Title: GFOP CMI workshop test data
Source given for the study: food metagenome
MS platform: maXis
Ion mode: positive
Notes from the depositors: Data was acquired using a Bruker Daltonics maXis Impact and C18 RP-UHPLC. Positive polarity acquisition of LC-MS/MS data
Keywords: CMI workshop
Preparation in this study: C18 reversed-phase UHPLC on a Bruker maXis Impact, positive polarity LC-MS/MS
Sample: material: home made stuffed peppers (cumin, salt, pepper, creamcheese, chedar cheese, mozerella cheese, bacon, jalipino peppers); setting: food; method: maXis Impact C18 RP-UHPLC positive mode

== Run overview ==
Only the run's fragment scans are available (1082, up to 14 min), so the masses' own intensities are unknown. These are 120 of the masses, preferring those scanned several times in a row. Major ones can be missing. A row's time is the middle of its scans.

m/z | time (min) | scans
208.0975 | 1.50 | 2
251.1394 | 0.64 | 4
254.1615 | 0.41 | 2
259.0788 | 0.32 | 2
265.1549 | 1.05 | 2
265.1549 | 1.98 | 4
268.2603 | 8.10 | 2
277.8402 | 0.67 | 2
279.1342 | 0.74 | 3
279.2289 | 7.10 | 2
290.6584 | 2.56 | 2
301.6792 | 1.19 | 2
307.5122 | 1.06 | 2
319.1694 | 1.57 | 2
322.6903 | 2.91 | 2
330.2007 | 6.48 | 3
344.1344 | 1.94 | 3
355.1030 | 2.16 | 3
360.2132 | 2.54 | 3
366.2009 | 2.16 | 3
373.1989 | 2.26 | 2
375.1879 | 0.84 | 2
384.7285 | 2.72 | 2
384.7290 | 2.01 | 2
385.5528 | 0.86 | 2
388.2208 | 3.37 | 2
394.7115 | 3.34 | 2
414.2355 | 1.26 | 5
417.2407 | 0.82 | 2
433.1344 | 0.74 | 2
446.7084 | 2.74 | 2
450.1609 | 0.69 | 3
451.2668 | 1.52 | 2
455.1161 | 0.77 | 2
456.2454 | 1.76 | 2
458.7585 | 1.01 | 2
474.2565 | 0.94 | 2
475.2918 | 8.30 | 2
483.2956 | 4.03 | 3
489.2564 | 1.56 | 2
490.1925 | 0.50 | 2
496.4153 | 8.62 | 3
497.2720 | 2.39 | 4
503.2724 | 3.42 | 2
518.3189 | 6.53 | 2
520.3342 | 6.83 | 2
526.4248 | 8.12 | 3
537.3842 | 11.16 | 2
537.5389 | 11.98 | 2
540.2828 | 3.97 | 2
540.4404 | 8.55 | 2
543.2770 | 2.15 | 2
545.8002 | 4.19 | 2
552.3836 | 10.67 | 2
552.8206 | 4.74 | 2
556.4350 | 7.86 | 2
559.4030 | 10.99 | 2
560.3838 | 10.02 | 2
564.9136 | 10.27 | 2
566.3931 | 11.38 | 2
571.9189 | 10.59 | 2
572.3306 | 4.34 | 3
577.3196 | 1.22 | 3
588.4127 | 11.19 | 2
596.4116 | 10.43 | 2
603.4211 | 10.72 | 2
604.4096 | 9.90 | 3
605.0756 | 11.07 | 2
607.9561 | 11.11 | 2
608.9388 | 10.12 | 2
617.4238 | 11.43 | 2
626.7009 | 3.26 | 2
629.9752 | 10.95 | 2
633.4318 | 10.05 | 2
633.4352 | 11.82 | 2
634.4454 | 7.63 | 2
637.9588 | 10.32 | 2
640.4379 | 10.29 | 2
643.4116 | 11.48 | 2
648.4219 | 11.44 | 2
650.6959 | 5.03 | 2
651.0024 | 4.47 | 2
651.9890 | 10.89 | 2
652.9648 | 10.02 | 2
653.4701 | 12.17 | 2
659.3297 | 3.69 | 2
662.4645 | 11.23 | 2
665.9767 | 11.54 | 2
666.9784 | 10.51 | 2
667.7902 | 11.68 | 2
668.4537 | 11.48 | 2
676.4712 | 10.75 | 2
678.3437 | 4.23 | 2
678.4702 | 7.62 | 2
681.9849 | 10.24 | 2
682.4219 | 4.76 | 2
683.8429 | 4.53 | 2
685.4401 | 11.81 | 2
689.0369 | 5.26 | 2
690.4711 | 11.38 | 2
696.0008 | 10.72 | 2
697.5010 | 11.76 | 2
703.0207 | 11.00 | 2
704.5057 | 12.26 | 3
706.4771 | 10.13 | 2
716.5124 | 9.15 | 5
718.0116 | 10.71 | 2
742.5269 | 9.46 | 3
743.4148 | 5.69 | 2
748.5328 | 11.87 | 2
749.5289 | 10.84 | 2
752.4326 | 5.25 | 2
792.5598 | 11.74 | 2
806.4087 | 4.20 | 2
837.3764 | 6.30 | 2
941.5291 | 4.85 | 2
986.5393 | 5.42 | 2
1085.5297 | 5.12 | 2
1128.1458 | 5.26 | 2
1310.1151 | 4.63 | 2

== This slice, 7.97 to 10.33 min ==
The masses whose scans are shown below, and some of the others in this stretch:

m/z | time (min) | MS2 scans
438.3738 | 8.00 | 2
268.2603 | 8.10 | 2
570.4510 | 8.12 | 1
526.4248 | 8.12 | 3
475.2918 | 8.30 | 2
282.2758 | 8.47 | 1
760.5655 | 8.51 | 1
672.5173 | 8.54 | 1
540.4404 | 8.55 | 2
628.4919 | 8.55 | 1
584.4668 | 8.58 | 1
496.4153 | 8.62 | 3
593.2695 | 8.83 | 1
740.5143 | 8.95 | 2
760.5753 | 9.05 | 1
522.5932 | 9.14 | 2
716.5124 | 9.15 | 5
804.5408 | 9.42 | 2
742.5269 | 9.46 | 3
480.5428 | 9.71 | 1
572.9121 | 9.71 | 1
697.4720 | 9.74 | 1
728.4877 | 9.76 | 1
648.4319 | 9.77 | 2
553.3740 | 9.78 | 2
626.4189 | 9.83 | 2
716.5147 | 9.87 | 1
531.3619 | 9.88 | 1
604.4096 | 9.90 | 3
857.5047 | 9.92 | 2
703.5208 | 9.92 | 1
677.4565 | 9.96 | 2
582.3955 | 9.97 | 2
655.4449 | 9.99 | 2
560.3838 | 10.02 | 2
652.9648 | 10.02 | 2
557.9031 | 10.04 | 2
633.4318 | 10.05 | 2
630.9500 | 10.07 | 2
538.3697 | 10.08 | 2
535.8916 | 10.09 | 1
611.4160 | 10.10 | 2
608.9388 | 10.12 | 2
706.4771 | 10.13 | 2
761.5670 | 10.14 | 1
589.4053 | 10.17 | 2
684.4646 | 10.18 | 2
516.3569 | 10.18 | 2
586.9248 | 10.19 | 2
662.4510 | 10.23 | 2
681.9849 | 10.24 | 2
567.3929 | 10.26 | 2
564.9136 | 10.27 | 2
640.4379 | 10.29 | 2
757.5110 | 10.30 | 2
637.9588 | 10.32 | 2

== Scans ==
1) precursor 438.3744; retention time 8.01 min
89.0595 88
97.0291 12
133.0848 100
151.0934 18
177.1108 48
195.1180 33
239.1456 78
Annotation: Likely formula C23H48O6 ([M+NH4]+, ion C23H52NO6+). Likely class: Organooxygen compounds.
Assigned peaks:
  97.0291 C5H5O2+
Ranked candidates for C23H48O6 [M+NH4]+:
  0.20 2-[2-[2-[2-(2-tridecoxyethoxy)ethoxy]ethoxy]ethoxy]ethanol, CCCCCCCCCCCCCOCCOCCOCCOCCOCCO
  0.11 CCCCCCCCCCCC(C)OCCOCCOCCOCCOCCO (in silico)
  0.69 something else

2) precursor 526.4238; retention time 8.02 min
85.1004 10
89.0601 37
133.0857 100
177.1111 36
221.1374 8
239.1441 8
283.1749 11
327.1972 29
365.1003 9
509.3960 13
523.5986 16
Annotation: Precursor loses NH3 to 509.3960. Small ions: 89.0601 C4H9O2+, 85.1004 C6H13+. No confident formula. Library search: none.

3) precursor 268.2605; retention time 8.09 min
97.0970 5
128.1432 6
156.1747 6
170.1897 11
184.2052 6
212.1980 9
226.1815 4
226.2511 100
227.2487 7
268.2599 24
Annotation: Precursor loses C2H2O to 226.2511. Small ions: 170.1897 C11H24N+. No confident formula. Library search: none.

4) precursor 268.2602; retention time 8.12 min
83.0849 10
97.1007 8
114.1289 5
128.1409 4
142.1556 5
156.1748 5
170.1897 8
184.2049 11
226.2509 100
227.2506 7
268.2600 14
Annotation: Precursor loses C2H2O to 226.2509. Small ions: 83.0849 C6H11+. No confident formula. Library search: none.

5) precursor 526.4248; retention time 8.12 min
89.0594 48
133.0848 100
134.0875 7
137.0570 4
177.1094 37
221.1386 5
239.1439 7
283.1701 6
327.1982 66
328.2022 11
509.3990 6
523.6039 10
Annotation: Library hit: CC(CCC(=O)NC12CC3CC(CC(C3)C1)C2)C1CCC2C3C(O)CC4CC(O)CCC4(C)C3CCC12C; C34H55NO3; [M+H]+.
Assigned peaks:
  327.1982 C21H27O3+
  283.1701 C19H23O2+
  239.1439 C17H19O+

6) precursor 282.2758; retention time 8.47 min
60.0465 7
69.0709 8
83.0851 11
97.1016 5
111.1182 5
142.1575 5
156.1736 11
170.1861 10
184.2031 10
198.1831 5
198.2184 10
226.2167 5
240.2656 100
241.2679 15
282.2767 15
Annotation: Precursor loses C2H2O to 240.2656. Small ions: 156.1736 C10H22N+, 69.0709 C5H9+. No confident formula. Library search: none.

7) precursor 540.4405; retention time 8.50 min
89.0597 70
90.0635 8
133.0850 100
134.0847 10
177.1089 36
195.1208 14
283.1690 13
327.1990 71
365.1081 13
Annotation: [M+NH4]+ of C28H58O8; a weak lead is CCCCCCCCCCCCCCOCCOCCOCCOCCOCCOCCOCCO or something close to it. Likely class: Organooxygen compounds.
Assigned peaks:
  327.1990 C14H31O8+

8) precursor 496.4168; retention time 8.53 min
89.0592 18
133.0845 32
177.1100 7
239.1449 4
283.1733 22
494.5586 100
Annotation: Ion formula probably C26H58NO7+. A better scan would help confirm this.

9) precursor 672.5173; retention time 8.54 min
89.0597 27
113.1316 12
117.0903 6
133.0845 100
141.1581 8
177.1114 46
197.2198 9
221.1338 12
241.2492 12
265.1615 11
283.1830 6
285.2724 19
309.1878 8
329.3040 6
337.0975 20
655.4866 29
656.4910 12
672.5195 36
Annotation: Small ions: 113.1316 C8H17+, 89.0597 C4H9O2+. No confident formula. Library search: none.

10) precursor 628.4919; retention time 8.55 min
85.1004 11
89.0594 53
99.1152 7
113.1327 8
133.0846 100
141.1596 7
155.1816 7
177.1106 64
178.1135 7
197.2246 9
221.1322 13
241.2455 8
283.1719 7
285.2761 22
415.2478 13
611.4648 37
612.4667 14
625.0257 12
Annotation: Precursor loses NH3 to 611.4648. Small ions: 113.1327 C8H17+, 89.0594 C4H9O2+, 85.1004 C6H13+. Tentative formulas, best first: C34H66N3O7+, score 0.12. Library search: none.

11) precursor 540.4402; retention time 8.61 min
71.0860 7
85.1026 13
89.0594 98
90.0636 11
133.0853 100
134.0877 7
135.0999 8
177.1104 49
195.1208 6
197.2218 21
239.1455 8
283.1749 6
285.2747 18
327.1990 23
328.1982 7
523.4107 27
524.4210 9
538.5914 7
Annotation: Small ions: 89.0594 C4H9O2+, 85.1026 C6H13+, 71.0860 C5H11+. No confident formula. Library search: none.

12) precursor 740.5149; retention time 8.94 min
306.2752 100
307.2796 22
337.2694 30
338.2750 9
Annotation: Ion formula C41H75NO8P+; adduct and structure open. Some main peaks are unassigned, so the spectrum may be mixed.

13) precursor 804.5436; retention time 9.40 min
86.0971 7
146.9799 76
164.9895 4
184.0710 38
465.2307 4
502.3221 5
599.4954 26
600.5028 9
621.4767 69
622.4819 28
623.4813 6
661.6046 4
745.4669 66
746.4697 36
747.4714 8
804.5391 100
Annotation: Precursor loses C3H9N to 745.4669. Small ions: 86.0971 C5H12N+. No confident formula. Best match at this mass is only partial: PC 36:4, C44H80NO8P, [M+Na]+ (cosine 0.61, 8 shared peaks).

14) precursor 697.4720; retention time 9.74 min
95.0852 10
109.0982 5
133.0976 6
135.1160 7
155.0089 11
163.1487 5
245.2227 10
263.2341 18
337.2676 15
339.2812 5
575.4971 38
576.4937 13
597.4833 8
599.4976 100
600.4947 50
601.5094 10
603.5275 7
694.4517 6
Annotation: Precursor loses H3PO4 to 599.4976. Small ions: 163.1487 C12H19+. No confident formula. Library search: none.

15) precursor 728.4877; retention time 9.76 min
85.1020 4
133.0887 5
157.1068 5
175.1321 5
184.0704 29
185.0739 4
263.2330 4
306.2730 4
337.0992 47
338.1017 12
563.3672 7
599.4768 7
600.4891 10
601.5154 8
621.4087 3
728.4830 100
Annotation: Tentatively the lipid PS O-33:4 (C39H70NO9P, [M+H]+).
Assigned peaks:
  728.4830 C39H71NO9P+ (precursor)
  621.4087 C32H62O9P+
  563.3672 C29H56O8P+
  175.1321 C9H19O3+
  85.1020 C6H13+

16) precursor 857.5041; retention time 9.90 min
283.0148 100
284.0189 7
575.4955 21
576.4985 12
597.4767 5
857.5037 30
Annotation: Ion formula probably C50H75NaO8P+. This ion alone may not settle the call.

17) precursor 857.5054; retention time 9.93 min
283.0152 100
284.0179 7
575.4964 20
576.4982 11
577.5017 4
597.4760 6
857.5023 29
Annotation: Ion formula probably C50H75NaO8P+. This ion alone may not settle the call.

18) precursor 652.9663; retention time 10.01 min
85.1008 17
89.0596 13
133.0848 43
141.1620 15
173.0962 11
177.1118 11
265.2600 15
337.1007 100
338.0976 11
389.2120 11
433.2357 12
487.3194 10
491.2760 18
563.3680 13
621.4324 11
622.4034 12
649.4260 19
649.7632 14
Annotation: Small ions: 89.0596 C4H9O2+, 85.1008 C6H13+. No confident formula. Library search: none.

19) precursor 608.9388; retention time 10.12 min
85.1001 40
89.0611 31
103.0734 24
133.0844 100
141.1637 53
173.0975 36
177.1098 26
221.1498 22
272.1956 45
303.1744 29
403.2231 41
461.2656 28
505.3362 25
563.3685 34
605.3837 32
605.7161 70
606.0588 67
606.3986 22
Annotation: Small ions: 141.1637 C10H21+, 89.0611 C4H9O2+, 85.1001 C6H13+. No confident formula. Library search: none.

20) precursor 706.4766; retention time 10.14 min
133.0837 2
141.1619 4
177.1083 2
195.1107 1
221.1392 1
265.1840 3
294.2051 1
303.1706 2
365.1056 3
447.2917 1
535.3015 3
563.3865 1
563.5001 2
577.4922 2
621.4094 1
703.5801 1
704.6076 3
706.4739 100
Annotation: No confident formula. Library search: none.

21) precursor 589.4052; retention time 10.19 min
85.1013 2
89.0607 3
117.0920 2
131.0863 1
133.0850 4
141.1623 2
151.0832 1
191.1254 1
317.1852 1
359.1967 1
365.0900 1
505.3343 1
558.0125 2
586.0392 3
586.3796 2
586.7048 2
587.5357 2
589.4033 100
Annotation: Small ions: 131.0863 C10H11+, 89.0607 C4H9O2+, 85.1013 C6H13+. No confident formula. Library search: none.

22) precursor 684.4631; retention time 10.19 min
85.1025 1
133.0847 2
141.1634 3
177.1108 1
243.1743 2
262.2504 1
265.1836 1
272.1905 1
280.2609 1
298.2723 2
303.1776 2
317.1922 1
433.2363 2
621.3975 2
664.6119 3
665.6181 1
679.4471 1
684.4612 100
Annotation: Small ions: 141.1634 C10H21+, 85.1025 C6H13+. No confident formula. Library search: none.

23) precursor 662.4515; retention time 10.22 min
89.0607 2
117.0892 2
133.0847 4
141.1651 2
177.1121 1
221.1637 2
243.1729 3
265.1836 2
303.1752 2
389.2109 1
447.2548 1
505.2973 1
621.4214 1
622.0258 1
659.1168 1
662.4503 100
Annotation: Ion formula probably C34H64NO11+. The call may need more than this one scan.
Assigned peaks:
  662.4503 C34H64NO11+ (precursor)
  621.4214 C32H61O11+ (loss of C2H3N)
  505.2973 C25H45O10+
  303.1752 C22H23O+
  243.1729 C17H23O+
  177.1121 C8H17O4+
  141.1651 C10H21+
  133.0847 C6H13O3+
  89.0607 C4H9O2+

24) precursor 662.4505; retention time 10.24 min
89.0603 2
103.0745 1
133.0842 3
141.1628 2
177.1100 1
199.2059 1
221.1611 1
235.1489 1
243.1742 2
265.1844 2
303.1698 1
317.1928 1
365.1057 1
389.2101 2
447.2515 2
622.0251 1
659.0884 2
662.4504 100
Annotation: Small ions: 141.1628 C10H21+, 89.0603 C4H9O2+. No confident formula. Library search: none.

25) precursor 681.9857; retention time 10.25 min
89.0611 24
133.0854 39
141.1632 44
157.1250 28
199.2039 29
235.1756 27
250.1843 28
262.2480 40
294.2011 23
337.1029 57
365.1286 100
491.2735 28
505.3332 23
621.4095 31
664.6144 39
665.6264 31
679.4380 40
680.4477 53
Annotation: Small ions: 141.1632 C10H21+, 89.0611 C4H9O2+. No confident formula. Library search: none.

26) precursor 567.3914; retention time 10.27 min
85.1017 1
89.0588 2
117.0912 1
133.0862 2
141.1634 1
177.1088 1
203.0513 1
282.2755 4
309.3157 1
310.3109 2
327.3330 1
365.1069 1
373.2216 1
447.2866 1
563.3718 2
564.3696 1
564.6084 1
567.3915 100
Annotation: Small ions: 141.1634 C10H21+, 89.0588 C4H9O2+, 85.1017 C6H13+. No confident formula. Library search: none.

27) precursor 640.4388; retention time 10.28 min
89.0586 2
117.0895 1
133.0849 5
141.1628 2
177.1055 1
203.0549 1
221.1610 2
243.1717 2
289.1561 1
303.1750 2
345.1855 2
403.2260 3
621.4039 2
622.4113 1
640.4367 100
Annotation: Small ions: 141.1628 C10H21+, 89.0586 C4H9O2+. No confident formula. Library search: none.

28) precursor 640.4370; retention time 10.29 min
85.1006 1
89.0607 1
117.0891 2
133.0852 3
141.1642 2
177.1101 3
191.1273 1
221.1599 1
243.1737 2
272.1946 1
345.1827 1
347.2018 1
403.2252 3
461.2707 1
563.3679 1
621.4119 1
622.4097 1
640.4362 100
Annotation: Small ions: 141.1642 C10H21+, 89.0607 C4H9O2+, 85.1006 C6H13+. No confident formula. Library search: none.

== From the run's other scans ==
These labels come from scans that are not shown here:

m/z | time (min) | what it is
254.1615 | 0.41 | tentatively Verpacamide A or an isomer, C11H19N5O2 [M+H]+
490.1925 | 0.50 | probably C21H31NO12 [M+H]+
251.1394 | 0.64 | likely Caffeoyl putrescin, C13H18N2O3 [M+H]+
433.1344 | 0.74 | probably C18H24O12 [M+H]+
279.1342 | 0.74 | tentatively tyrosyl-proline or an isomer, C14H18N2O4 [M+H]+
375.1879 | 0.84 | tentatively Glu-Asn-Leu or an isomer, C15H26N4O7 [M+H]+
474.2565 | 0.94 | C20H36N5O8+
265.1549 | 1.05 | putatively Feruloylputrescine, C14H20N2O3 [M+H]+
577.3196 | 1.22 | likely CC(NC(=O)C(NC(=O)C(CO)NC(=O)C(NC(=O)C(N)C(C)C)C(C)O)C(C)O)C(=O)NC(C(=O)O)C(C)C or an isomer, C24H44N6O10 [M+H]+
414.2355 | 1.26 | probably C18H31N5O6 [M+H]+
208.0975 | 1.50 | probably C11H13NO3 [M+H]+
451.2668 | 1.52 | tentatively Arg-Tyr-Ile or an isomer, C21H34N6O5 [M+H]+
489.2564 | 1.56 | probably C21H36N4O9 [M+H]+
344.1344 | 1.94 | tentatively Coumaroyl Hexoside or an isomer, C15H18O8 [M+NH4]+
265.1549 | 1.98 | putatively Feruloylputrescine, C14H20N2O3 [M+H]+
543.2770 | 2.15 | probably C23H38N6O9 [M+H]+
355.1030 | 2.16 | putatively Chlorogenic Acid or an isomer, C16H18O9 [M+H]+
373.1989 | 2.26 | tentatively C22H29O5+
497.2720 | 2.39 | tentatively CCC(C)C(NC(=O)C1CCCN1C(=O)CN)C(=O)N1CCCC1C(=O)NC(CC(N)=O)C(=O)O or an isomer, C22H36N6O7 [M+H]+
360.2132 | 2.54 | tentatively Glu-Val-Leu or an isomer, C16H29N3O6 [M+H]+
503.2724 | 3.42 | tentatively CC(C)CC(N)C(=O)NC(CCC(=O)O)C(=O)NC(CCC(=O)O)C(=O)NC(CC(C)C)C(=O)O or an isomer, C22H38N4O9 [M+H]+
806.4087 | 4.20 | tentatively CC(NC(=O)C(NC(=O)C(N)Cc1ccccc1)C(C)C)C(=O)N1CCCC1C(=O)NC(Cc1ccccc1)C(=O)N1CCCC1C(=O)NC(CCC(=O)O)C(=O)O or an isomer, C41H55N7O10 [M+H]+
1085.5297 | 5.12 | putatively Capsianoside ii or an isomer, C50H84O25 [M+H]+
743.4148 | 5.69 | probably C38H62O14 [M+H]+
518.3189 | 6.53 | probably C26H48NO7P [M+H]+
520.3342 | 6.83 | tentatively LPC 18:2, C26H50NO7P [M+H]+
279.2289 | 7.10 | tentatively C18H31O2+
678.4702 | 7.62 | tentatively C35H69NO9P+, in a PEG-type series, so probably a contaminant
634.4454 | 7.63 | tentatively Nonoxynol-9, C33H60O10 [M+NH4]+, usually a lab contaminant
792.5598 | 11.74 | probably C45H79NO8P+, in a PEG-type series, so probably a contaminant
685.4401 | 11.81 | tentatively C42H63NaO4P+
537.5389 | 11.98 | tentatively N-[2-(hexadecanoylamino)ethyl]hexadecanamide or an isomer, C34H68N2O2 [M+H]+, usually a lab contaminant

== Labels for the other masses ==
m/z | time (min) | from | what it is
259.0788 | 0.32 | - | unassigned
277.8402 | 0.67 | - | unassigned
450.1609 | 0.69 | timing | probably [M+NH4]+ of the molecule that gives 433.1344 (C18H24O12)
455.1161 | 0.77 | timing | probably [M+Na]+ of the molecule that gives 433.1344 (C18H24O12)
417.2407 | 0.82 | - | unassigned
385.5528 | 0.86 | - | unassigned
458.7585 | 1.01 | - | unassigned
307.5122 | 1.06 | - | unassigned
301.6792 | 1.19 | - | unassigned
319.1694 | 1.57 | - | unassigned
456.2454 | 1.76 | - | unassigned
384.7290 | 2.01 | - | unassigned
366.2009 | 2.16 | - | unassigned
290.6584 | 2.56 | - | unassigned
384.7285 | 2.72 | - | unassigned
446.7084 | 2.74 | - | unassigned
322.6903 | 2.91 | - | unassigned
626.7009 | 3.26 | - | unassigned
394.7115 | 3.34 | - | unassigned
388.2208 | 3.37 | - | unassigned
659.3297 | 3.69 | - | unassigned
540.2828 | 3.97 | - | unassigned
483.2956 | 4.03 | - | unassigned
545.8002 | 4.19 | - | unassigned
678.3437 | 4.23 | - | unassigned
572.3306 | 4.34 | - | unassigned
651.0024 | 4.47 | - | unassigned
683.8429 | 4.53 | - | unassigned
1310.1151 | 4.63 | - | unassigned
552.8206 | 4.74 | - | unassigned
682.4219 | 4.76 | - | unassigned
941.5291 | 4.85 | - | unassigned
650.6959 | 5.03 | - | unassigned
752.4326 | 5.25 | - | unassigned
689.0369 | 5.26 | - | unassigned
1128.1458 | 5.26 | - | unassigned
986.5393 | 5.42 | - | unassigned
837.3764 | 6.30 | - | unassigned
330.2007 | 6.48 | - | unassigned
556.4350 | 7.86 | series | probably a PEG-type polymer or detergent, one of a series 44.026 Da apart in neutral mass
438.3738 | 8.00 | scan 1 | probably C23H48O6 [M+NH4]+
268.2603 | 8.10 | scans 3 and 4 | unassigned
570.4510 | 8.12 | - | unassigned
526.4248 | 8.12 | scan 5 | putatively CC(CCC(=O)NC12CC3CC(CC(C3)C1)C2)C1CCC2C3C(O)CC4CC(O)CCC4(C)C3CCC12C, C34H55NO3 [M+H]+
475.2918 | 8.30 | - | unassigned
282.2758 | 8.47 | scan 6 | unassigned
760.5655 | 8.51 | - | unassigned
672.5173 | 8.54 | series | probably a PEG-type polymer or detergent, one of a series 44.026 Da apart in neutral mass
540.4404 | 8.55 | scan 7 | tentatively CCCCCCCCCCCCCCOCCOCCOCCOCCOCCOCCOCCO or an isomer, C28H58O8 [M+NH4]+, usually a lab contaminant
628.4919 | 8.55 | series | probably a PEG-type polymer or detergent, one of a series 44.026 Da apart in neutral mass
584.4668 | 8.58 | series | probably a PEG-type polymer or detergent, one of a series 44.026 Da apart in neutral mass
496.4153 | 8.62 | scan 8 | tentatively C26H58NO7+, in a PEG-type series, so probably a contaminant
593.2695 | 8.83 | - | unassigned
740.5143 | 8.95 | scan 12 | probably C41H75NO8P+ (the spectrum may be mixed)
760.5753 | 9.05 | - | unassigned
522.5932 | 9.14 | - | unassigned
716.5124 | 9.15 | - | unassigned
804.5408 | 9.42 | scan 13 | unassigned
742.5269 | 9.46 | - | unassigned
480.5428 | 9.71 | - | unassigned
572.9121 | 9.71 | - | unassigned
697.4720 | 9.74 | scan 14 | unassigned
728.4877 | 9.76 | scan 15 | tentatively PS O-33:4, C39H70NO9P [M+H]+, though it lies in a PEG-type series
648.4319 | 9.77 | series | probably a PEG-type polymer or detergent, one of a series 44.026 Da apart in neutral mass
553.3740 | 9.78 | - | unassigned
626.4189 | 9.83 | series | probably a PEG-type polymer or detergent, one of a series 44.026 Da apart in neutral mass
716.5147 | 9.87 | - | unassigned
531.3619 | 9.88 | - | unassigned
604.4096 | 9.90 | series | probably a PEG-type polymer or detergent, one of a series 44.026 Da apart in neutral mass
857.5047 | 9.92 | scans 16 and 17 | tentatively C50H75NaO8P+
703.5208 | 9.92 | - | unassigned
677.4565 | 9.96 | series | probably a PEG-type polymer or detergent, one of a series 44.026 Da apart in neutral mass
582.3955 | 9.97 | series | probably a PEG-type polymer or detergent, one of a series 44.026 Da apart in neutral mass
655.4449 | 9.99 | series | probably a PEG-type polymer or detergent, one of a series 44.026 Da apart in neutral mass
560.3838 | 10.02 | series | probably a PEG-type polymer or detergent, one of a series 44.026 Da apart in neutral mass
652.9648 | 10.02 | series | probably a PEG-type polymer or detergent, one of a series 44.026 Da apart in neutral mass
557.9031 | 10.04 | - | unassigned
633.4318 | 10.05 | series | probably a PEG-type polymer or detergent, one of a series 44.026 Da apart in neutral mass
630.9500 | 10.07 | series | probably a PEG-type polymer or detergent, one of a series 44.026 Da apart in neutral mass
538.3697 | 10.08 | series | probably a PEG-type polymer or detergent, one of a series 44.026 Da apart in neutral mass
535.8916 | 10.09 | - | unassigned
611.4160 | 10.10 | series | probably a PEG-type polymer or detergent, one of a series 44.026 Da apart in neutral mass
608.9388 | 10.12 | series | probably a PEG-type polymer or detergent, one of a series 44.026 Da apart in neutral mass
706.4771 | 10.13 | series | probably a PEG-type polymer or detergent, one of a series 44.026 Da apart in neutral mass
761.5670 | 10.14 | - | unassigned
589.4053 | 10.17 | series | probably a PEG-type polymer or detergent, one of a series 44.026 Da apart in neutral mass
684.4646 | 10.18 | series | probably a PEG-type polymer or detergent, one of a series 44.026 Da apart in neutral mass
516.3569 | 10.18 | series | probably a PEG-type polymer or detergent, one of a series 44.026 Da apart in neutral mass
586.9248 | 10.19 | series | probably a PEG-type polymer or detergent, one of a series 44.026 Da apart in neutral mass
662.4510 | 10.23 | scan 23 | tentatively C34H64NO11+, in a PEG-type series, so probably a contaminant
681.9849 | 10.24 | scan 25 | unassigned
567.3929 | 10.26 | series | probably a PEG-type polymer or detergent, one of a series 44.026 Da apart in neutral mass
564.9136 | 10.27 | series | probably a PEG-type polymer or detergent, one of a series 44.026 Da apart in neutral mass
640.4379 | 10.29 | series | probably a PEG-type polymer or detergent, one of a series 44.026 Da apart in neutral mass
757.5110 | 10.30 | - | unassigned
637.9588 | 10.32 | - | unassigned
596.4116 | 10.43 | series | probably a PEG-type polymer or detergent, one of a series 44.026 Da apart in neutral mass
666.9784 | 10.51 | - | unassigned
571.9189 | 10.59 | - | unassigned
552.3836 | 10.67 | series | probably a PEG-type polymer or detergent, one of a series 44.026 Da apart in neutral mass
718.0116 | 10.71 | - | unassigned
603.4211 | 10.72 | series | probably a PEG-type polymer or detergent, one of a series 44.026 Da apart in neutral mass
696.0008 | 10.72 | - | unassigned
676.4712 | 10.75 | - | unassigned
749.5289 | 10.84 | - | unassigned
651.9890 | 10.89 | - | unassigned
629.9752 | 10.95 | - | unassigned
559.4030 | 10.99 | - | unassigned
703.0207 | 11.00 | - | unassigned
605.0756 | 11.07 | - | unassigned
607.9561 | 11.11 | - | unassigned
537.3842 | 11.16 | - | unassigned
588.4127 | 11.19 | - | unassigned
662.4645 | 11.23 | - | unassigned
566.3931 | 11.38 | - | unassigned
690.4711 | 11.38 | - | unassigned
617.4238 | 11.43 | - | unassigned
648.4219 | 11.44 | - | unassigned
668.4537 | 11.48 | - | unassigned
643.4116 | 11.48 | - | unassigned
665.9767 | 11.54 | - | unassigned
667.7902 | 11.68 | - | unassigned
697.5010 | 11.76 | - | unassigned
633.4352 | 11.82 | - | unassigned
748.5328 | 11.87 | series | probably a PEG-type polymer or detergent, one of a series 44.026 Da apart in neutral mass
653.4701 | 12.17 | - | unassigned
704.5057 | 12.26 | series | probably a PEG-type polymer or detergent, one of a series 44.026 Da apart in neutral mass

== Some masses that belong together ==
- At 0.74 min, 3 masses probably come from one molecule, C18H24O12: 433.1344 [M+H]+, 455.1161 [M+Na]+ and 450.1609 [M+NH4]+.